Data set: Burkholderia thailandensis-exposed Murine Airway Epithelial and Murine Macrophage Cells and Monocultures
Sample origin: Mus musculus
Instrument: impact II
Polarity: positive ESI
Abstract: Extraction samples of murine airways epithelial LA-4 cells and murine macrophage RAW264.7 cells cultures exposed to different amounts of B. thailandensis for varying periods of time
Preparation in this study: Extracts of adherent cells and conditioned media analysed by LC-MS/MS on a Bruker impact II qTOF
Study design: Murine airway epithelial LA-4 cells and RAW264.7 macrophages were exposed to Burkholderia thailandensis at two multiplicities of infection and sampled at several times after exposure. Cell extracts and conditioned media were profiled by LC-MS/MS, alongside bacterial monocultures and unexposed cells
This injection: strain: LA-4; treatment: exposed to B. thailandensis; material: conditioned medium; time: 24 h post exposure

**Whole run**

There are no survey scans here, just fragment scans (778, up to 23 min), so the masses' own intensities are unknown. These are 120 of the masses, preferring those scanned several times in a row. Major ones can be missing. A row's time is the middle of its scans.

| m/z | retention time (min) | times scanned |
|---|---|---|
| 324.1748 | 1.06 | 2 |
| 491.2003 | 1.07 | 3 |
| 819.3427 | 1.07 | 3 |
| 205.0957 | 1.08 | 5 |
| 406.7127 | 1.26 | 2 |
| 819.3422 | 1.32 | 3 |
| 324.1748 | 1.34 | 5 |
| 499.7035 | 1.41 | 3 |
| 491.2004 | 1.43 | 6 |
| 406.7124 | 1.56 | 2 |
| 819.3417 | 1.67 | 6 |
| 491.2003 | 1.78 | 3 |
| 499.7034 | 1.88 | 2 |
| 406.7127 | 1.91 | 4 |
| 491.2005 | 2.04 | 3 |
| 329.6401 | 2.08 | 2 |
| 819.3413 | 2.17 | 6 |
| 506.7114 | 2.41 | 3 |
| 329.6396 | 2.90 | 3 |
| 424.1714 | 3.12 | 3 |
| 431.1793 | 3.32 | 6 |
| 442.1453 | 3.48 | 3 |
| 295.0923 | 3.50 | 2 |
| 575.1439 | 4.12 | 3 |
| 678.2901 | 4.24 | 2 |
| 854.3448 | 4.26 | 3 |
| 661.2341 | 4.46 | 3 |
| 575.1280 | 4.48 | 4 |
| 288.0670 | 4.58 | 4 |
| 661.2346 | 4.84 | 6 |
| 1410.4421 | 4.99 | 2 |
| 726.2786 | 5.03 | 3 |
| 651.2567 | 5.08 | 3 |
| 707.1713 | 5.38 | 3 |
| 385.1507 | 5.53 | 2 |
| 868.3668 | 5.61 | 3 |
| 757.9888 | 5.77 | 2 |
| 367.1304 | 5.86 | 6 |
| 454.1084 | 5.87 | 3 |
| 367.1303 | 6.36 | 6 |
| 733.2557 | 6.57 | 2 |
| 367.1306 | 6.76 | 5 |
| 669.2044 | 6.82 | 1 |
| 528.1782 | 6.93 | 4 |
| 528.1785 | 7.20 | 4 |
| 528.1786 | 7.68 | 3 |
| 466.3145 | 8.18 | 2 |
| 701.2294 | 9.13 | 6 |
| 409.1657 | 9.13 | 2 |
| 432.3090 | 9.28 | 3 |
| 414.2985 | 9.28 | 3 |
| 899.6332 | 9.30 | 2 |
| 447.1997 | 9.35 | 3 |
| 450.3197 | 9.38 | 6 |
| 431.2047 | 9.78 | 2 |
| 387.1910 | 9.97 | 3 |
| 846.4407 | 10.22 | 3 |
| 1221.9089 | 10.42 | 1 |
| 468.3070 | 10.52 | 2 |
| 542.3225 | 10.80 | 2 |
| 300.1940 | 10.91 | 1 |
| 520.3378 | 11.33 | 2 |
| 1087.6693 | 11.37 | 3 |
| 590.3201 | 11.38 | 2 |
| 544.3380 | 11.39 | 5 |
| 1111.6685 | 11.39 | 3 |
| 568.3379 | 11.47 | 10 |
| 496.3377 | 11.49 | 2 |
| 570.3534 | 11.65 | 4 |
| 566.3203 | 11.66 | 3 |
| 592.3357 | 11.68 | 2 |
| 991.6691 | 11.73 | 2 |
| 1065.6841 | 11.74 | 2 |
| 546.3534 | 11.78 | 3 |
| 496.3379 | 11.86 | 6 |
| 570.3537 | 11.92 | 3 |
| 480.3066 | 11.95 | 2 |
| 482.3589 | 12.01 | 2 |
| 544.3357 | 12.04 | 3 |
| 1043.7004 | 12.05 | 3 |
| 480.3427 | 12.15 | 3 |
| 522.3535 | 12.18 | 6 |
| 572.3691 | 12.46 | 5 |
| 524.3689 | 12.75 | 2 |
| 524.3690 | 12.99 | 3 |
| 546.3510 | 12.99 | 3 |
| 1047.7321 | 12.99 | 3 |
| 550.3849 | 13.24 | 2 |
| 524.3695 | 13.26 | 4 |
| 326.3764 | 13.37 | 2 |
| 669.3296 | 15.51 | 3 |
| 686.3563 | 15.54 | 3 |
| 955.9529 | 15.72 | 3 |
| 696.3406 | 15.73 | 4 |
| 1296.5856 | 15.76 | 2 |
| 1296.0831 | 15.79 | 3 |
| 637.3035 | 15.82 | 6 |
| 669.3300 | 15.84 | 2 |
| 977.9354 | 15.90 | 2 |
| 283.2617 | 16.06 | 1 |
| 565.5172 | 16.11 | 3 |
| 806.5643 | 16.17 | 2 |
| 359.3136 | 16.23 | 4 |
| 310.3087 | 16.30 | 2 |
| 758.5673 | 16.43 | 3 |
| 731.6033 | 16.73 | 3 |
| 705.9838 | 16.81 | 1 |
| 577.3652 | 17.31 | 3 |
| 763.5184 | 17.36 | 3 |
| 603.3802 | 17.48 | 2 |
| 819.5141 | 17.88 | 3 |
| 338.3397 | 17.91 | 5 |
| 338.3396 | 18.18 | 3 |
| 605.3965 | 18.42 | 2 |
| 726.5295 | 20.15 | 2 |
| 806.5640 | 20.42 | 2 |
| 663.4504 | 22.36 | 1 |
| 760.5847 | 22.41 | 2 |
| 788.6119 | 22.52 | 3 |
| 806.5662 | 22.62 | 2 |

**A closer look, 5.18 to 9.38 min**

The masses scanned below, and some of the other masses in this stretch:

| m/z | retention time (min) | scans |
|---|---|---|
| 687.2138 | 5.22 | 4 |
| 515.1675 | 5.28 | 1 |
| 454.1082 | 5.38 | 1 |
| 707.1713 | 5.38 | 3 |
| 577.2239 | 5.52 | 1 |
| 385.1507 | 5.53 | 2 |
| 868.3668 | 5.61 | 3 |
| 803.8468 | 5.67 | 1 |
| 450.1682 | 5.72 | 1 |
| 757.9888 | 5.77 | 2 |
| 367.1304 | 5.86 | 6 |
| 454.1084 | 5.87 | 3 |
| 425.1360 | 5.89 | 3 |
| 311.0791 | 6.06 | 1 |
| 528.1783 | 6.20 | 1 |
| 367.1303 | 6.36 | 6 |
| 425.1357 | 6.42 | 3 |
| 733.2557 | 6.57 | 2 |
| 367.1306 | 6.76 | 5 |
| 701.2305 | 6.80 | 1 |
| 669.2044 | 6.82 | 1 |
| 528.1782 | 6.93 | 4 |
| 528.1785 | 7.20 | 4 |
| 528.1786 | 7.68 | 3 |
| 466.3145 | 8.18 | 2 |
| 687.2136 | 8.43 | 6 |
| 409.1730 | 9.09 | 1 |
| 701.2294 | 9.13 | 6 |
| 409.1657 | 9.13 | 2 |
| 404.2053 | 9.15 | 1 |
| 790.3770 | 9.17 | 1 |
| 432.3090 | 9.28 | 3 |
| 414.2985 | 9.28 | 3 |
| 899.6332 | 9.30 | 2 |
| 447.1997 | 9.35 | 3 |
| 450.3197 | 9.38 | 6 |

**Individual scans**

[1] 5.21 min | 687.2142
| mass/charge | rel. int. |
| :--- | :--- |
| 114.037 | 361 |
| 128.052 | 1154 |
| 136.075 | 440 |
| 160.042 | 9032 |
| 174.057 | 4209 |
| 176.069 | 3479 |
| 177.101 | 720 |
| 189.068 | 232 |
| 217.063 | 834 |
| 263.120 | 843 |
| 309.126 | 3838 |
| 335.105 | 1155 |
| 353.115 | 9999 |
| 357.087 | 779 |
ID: Tentatively CC1(C)SC(C(NC(=O)Cc2ccccc2)C(=O)N2C(C(NC(=O)Cc3ccccc3)C(=O)O)SC(C)(C)C2C(=O)O)NC1C(=O)O or a related isomer (C32H38N4O9S2, [M+H]+).
Structure candidates for C32H38N4O9S2 [M+H]+, most likely first:
0.41 CC1(C)SC(C(NC(=O)Cc2ccccc2)C(=O)N2C(C(NC(=O)Cc3ccccc3)C(=O)O)SC(C)(C)C2C(=O)O)NC1C(=O)O
0.59 not listed
Peak formulas, by exact mass:
128.052 C6H10NS+
136.075 C8H10NO+
160.042 C6H10NO2S+
174.057 C7H12NO2S+
176.069 C10H10NO2+
177.101 C10H13N2O+
263.120 C14H19N2OS+

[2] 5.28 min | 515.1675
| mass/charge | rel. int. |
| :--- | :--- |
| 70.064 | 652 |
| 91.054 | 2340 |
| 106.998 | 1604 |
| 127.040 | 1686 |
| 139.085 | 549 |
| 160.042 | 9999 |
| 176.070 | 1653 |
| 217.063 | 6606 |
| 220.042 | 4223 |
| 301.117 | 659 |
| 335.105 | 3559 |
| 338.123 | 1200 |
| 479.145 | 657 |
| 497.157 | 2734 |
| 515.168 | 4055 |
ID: Best ion formula, uncertain: C22H31N2O10S+.
Peak formulas, by exact mass:
70.064 C4H8N+
91.054 C7H7+
127.040 C9H5N+•
139.085 C7H11N2O+
160.042 C6H10NO2S+
176.070 C10H10NO2+
220.042 C11H10NO2S+
301.117 C16H17N2O4+
338.123 C16H20NO7+
479.145 C22H27N2O8S+ (2 H2O lost)
497.157 C22H29N2O9S+ (H2O lost)
515.168 C22H31N2O10S+ precursor

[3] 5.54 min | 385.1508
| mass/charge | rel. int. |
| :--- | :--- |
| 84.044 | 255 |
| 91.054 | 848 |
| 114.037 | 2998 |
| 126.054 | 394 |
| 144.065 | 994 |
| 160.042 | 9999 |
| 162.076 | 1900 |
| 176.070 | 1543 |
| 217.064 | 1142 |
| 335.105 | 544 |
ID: Small ions: 144.065 C6H10NO3+, 91.054 C7H7+. Ranked ion formulas (unconfirmed): C17H26N2O6P+ 0.37. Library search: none.

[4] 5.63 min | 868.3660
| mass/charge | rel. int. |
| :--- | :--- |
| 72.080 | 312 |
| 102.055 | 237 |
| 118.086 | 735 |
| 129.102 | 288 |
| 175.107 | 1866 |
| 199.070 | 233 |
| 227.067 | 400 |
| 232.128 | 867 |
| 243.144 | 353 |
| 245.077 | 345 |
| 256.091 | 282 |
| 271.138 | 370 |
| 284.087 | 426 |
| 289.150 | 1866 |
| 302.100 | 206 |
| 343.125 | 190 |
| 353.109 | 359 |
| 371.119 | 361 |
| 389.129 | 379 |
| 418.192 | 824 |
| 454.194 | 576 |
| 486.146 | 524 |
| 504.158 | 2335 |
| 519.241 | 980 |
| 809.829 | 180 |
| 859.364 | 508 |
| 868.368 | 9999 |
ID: Small ions: 118.086 C5H12NO2+, 102.055 C4H8NO2+, 72.080 C4H10N+. No confident formula. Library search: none.

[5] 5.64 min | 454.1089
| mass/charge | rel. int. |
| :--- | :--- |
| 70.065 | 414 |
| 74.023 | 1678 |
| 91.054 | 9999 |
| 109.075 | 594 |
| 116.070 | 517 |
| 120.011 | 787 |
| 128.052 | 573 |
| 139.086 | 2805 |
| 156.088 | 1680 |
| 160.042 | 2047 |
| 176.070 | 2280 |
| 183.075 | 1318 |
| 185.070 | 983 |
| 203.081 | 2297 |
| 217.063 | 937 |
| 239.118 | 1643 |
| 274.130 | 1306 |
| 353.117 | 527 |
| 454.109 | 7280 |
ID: Ranked ion formulas (unconfirmed): C19H24N3O6S2+ 0.58. The first would be C19H23N3O6S2 as [M+H]+. Assuming C19H24N3O6S2+: assigned ions: 203.081 C11H11N2O2+, 185.070 C11H9N2O+, 183.075 C8H11N2O3+, 176.070 C10H10NO2+, 160.042 C6H10NO2S+, 139.086 C7H11N2O+, 128.052 C6H10NS+, 120.011 C3H6NO2S+, 116.070 C5H10NO2+, 109.075 C6H9N2+, 91.054 C7H7+, 74.023 C2H4NO2+, 70.065 C4H8N+. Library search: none.

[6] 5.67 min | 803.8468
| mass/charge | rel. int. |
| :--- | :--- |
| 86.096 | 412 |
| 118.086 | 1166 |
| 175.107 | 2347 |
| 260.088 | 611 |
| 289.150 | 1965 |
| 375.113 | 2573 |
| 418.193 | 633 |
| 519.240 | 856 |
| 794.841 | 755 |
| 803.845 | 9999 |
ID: Small ions: 118.086 C5H12NO2+, 86.096 C5H12N+. Often a marker: 86.096 (leucine or isoleucine immonium); isomers are possible. No confident formula. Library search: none.

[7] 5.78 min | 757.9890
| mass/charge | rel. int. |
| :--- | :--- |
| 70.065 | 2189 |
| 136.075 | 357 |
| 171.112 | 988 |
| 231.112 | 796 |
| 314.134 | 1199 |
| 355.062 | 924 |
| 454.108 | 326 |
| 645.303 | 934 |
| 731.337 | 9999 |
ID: Small ions: 171.112 C8H15N2O2+, 70.065 C4H8N+. Often a marker: 70.065 (proline immonium); isomers are possible. No confident formula. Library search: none.

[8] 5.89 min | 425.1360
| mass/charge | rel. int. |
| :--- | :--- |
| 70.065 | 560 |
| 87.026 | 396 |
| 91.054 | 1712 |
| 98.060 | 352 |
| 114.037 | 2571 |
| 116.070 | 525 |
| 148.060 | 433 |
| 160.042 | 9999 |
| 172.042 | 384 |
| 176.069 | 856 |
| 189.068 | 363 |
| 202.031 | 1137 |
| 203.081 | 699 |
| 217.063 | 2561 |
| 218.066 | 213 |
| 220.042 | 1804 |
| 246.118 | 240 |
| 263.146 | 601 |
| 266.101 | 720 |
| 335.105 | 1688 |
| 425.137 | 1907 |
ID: Tentatively Furbucillin, CC(C)CC(OC(=O)c1ccco1)C(=O)NC1C(=O)N2C1SC(C)(C)C2C(=O)O or a related isomer (C19H24N2O7S, [M+H]+). This scan alone may not settle the call.
Peak formulas, by exact mass:
70.065 C4H8N+
91.054 C7H7+
114.037 C5H8NS+
116.070 C5H10NO2+
148.060 C5H10NO4+
160.042 C6H10NO2S+
176.069 C10H10NO2+
202.031 C11H8NOS+
203.081 C11H11N2O2+
220.042 C11H10NO2S+
263.146 C16H23OS+
266.101 C13H16NO5+
335.105 C16H19N2O4S+ (C3H6O3 lost)
425.137 C19H25N2O7S+ precursor

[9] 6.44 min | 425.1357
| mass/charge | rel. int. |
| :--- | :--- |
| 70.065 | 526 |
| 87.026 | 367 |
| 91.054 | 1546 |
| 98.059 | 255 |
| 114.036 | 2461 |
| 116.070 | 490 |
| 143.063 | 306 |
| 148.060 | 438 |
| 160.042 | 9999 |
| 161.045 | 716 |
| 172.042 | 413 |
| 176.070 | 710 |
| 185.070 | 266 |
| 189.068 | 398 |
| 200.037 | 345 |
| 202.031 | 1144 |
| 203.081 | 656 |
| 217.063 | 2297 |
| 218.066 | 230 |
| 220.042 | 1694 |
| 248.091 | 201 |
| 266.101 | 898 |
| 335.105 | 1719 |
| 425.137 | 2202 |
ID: Tentatively Furbucillin, CC(C)CC(OC(=O)c1ccco1)C(=O)NC1C(=O)N2C1SC(C)(C)C2C(=O)O or a related isomer (C19H24N2O7S, [M+H]+). This scan alone may not settle the call.
Peak formulas, by exact mass:
70.065 C4H8N+
91.054 C7H7+
114.036 C5H8NS+
116.070 C5H10NO2+
148.060 C5H10NO4+
160.042 C6H10NO2S+
172.042 C7H10NO2S+
176.070 C10H10NO2+
202.031 C11H8NOS+
203.081 C11H11N2O2+
220.042 C11H10NO2S+
266.101 C13H16NO5+
335.105 C16H19N2O4S+ (C3H6O3 lost)
425.137 C19H25N2O7S+ precursor

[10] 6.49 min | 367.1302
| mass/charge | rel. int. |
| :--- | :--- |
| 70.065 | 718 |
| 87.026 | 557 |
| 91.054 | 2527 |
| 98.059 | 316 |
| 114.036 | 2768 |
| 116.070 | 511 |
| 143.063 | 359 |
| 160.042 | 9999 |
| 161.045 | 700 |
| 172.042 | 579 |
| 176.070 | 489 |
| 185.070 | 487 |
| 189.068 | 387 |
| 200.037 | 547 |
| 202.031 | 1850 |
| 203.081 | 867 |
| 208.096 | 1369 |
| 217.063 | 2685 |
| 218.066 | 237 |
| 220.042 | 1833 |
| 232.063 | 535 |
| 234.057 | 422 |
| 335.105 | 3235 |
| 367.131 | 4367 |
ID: Likely COC(=O)C(NC(=O)Cc1ccccc1)C1NC(C(=O)O)C(C)(C)S1 (C17H22N2O5S, [M+H]+).
Structure candidates for C17H22N2O5S [M+H]+, most likely first:
0.70 COC(=O)C(NC(=O)Cc1ccccc1)C1NC(C(=O)O)C(C)(C)S1
0.30 not listed
Peak formulas, by exact mass:
70.065 C4H8N+
87.026 C4H7S+
91.054 C7H7+ benzyl/tropylium
114.036 C5H8NS+
116.070 C5H10NO2+
160.042 C6H10NO2S+
172.042 C7H10NO2S+
176.070 C10H10NO2+
185.070 C11H9N2O+
200.037 C8H10NO3S+
202.031 C11H8NOS+
203.081 C11H11N2O2+
208.096 C11H14NO3+
220.042 C11H10NO2S+
232.063 C9H14NO4S+
234.057 C12H12NO2S+
335.105 C16H19N2O4S+ (CH4O lost)
367.131 C17H23N2O5S+ precursor

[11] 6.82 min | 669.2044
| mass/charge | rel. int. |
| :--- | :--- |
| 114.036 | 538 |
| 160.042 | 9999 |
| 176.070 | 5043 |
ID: Best ion formula, uncertain: C32H37N4O8S2+.
Peak formulas, by exact mass:
114.036 C5H8NS+
160.042 C6H10NO2S+
176.070 C10H10NO2+

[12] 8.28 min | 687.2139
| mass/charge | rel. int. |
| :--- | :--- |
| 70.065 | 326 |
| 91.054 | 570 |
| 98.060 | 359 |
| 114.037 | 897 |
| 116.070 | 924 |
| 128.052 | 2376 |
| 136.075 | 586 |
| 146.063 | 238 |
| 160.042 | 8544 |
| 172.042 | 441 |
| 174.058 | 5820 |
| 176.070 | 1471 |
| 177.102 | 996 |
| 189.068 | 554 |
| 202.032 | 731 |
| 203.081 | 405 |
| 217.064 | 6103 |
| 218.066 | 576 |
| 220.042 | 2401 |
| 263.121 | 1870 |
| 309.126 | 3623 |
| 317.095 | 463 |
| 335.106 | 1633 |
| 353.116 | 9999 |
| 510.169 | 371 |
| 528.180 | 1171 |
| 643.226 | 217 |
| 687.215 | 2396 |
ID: Tentatively CC1(C)SC(C(NC(=O)Cc2ccccc2)C(=O)N2C(C(NC(=O)Cc3ccccc3)C(=O)O)SC(C)(C)C2C(=O)O)NC1C(=O)O or a related isomer (C32H38N4O9S2, [M+H]+).
Peak formulas, by exact mass:
91.054 C7H7+
114.037 C5H8NS+
116.070 C5H10NO2+
128.052 C6H10NS+
136.075 C8H10NO+
160.042 C6H10NO2S+
172.042 C7H10NO2S+
174.058 C7H12NO2S+
176.070 C10H10NO2+
177.102 C10H13N2O+
202.032 C11H8NOS+
203.081 C11H11N2O2+
220.042 C11H10NO2S+
263.121 C14H19N2OS+
687.215 C32H39N4O9S2+ precursor

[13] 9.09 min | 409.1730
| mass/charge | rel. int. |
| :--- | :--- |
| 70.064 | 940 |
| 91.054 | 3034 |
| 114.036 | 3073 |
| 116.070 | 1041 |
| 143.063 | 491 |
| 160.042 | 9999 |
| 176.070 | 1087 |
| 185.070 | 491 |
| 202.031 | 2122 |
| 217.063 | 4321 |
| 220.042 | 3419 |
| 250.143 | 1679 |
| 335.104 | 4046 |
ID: Small ions: 116.070 C5H10NO2+, 91.054 C7H7+, 70.064 C4H8N+. Often a marker: 91.054 (benzyl or tropylium); isomers are possible. No confident formula. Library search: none.

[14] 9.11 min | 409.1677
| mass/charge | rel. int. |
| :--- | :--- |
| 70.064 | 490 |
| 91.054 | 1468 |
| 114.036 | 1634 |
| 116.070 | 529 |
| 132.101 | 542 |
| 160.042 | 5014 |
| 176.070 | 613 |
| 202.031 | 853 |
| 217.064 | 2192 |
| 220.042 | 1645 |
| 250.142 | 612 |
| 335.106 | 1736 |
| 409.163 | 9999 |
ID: Ranked ion formulas (unconfirmed): C22H25N4O2S+ 0.67. The first would be C22H24N4O2S as [M+H]+. Assuming C22H25N4O2S+: assigned ions: 220.042 C11H10NO2S+, 217.064 C16H9O+, 202.031 C11H8NOS+, 176.070 C10H10NO2+, 160.042 C6H10NO2S+, 132.101 C6H14NO2+, 116.070 C5H10NO2+, 114.036 C5H8NS+, 91.054 C7H7+, 70.064 C4H8N+. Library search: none.

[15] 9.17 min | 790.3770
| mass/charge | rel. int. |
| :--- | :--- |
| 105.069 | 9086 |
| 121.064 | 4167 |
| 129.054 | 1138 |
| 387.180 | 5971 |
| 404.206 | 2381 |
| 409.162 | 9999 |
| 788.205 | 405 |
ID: Small ions: 129.054 C6H9O3+, 121.064 C8H9O+, 105.069 C8H9+. No confident formula. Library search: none.

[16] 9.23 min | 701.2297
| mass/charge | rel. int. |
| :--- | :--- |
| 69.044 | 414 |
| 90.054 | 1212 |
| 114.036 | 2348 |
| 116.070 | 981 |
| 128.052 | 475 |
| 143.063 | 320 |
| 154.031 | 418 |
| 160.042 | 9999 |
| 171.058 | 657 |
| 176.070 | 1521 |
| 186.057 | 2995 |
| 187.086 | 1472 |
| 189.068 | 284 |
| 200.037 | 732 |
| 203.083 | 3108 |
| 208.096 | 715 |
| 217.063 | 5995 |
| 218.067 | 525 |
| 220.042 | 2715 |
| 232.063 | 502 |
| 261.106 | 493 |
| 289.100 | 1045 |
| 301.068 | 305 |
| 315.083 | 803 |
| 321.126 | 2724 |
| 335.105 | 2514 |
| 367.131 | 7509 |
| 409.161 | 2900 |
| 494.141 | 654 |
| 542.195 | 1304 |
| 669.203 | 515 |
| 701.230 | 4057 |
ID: Best ion formula, uncertain: C33H41N4O9S2+.
Peak formulas, by exact mass:
69.044 C3H5N2+
90.054 C3H8NO2+
114.036 C5H8NS+
116.070 C5H10NO2+
128.052 C6H10NS+
154.031 C7H8NOS+
160.042 C6H10NO2S+
171.058 C7H11N2OS+
176.070 C10H10NO2+
186.057 C8H12NO2S+
187.086 C11H11N2O+
200.037 C8H10NO3S+
203.083 C8H15N2O2S+
208.096 C11H14NO3+
220.042 C11H10NO2S+
232.063 C9H14NO4S+
261.106 C10H17N2O6+
669.203 C32H37N4O8S2+ (CH4O lost)
701.230 C33H41N4O9S2+ precursor

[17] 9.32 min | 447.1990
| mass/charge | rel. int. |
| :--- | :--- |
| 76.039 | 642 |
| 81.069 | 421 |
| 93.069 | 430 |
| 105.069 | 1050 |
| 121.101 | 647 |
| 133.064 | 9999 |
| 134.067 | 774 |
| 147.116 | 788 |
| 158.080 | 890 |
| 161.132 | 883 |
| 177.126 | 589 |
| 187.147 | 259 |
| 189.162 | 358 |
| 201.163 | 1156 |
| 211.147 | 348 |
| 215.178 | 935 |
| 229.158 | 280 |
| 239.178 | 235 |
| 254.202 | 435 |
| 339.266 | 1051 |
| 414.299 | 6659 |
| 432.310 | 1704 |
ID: Best ion formula, uncertain: C24H31O8+.
Peak formulas, by exact mass:
81.069 C6H9+
93.069 C7H9+
105.069 C8H9+
121.101 C9H13+
133.064 C9H9O+
147.116 C11H15+
161.132 C12H17+
177.126 C12H17O+
201.163 C15H21+
215.178 C16H23+

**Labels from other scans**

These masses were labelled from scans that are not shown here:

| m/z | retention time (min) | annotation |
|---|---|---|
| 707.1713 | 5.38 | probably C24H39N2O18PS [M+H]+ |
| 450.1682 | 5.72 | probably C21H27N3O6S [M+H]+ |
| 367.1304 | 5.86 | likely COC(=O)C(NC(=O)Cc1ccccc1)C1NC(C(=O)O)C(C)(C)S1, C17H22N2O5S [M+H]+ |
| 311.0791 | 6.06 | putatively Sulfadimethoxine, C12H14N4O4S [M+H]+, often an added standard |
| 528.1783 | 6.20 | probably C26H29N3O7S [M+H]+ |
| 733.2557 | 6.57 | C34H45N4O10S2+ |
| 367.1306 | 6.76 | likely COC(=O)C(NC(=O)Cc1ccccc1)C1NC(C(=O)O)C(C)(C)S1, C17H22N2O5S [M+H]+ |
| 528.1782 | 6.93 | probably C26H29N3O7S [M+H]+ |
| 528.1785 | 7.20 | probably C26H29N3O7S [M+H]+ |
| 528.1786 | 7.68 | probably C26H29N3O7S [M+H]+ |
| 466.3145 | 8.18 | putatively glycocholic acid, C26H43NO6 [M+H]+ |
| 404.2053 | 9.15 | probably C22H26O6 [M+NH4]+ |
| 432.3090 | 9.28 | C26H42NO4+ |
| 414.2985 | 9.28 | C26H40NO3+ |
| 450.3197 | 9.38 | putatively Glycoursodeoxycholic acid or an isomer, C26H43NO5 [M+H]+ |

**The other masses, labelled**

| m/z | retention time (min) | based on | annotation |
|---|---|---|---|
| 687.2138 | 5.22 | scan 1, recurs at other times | tentatively CC1(C)SC(C(NC(=O)Cc2ccccc2)C(=O)N2C(C(NC(=O)Cc3ccccc3)C(=O)O)SC(C)(C)C2C(=O)O)NC1C(=O)O or an isomer, C32H38N4O9S2 [M+H]+ (perhaps background, or a peak's tail) |
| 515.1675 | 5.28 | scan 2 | tentatively C22H31N2O10S+ |
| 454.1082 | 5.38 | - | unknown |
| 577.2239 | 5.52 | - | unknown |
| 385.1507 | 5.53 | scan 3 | unknown |
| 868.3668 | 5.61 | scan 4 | unknown |
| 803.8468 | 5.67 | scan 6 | unknown |
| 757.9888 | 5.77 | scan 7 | unknown |
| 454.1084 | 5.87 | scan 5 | unknown |
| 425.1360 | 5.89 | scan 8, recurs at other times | tentatively Furbucillin or an isomer, C19H24N2O7S [M+H]+ (perhaps background, or a peak's tail) |
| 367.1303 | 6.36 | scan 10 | likely COC(=O)C(NC(=O)Cc1ccccc1)C1NC(C(=O)O)C(C)(C)S1, C17H22N2O5S [M+H]+ |
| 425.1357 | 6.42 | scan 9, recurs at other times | tentatively Furbucillin or an isomer, C19H24N2O7S [M+H]+ (perhaps background, or a peak's tail) |
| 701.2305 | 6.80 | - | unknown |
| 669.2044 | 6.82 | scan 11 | tentatively C32H37N4O8S2+ |
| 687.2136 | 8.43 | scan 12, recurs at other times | tentatively CC1(C)SC(C(NC(=O)Cc2ccccc2)C(=O)N2C(C(NC(=O)Cc3ccccc3)C(=O)O)SC(C)(C)C2C(=O)O)NC1C(=O)O or an isomer, C32H38N4O9S2 [M+H]+ (perhaps background, or a peak's tail) |
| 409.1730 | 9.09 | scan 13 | unknown |
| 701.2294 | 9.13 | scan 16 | tentatively C33H41N4O9S2+ |
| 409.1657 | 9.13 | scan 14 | unknown |
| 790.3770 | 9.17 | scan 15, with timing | probably [2M+NH4]+ of the molecule that gives 404.2053 (C22H26O6) |
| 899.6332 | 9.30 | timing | probably [2M+H]+ of the molecule that gives 450.3197 (putatively Glycoursodeoxycholic acid or an isomer) |
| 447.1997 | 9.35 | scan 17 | tentatively C24H31O8+ |

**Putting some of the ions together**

- At 9.15 min, 2 masses probably come from one molecule, C22H26O6: 404.2053 [M+NH4]+ and 790.3770 [2M+NH4]+.
- At 9.38 min, 2 masses probably come from one molecule, putatively Glycoursodeoxycholic acid or an isomer (C26H43NO5): 450.3197 [M+H]+ and 899.6332 [2M+H]+.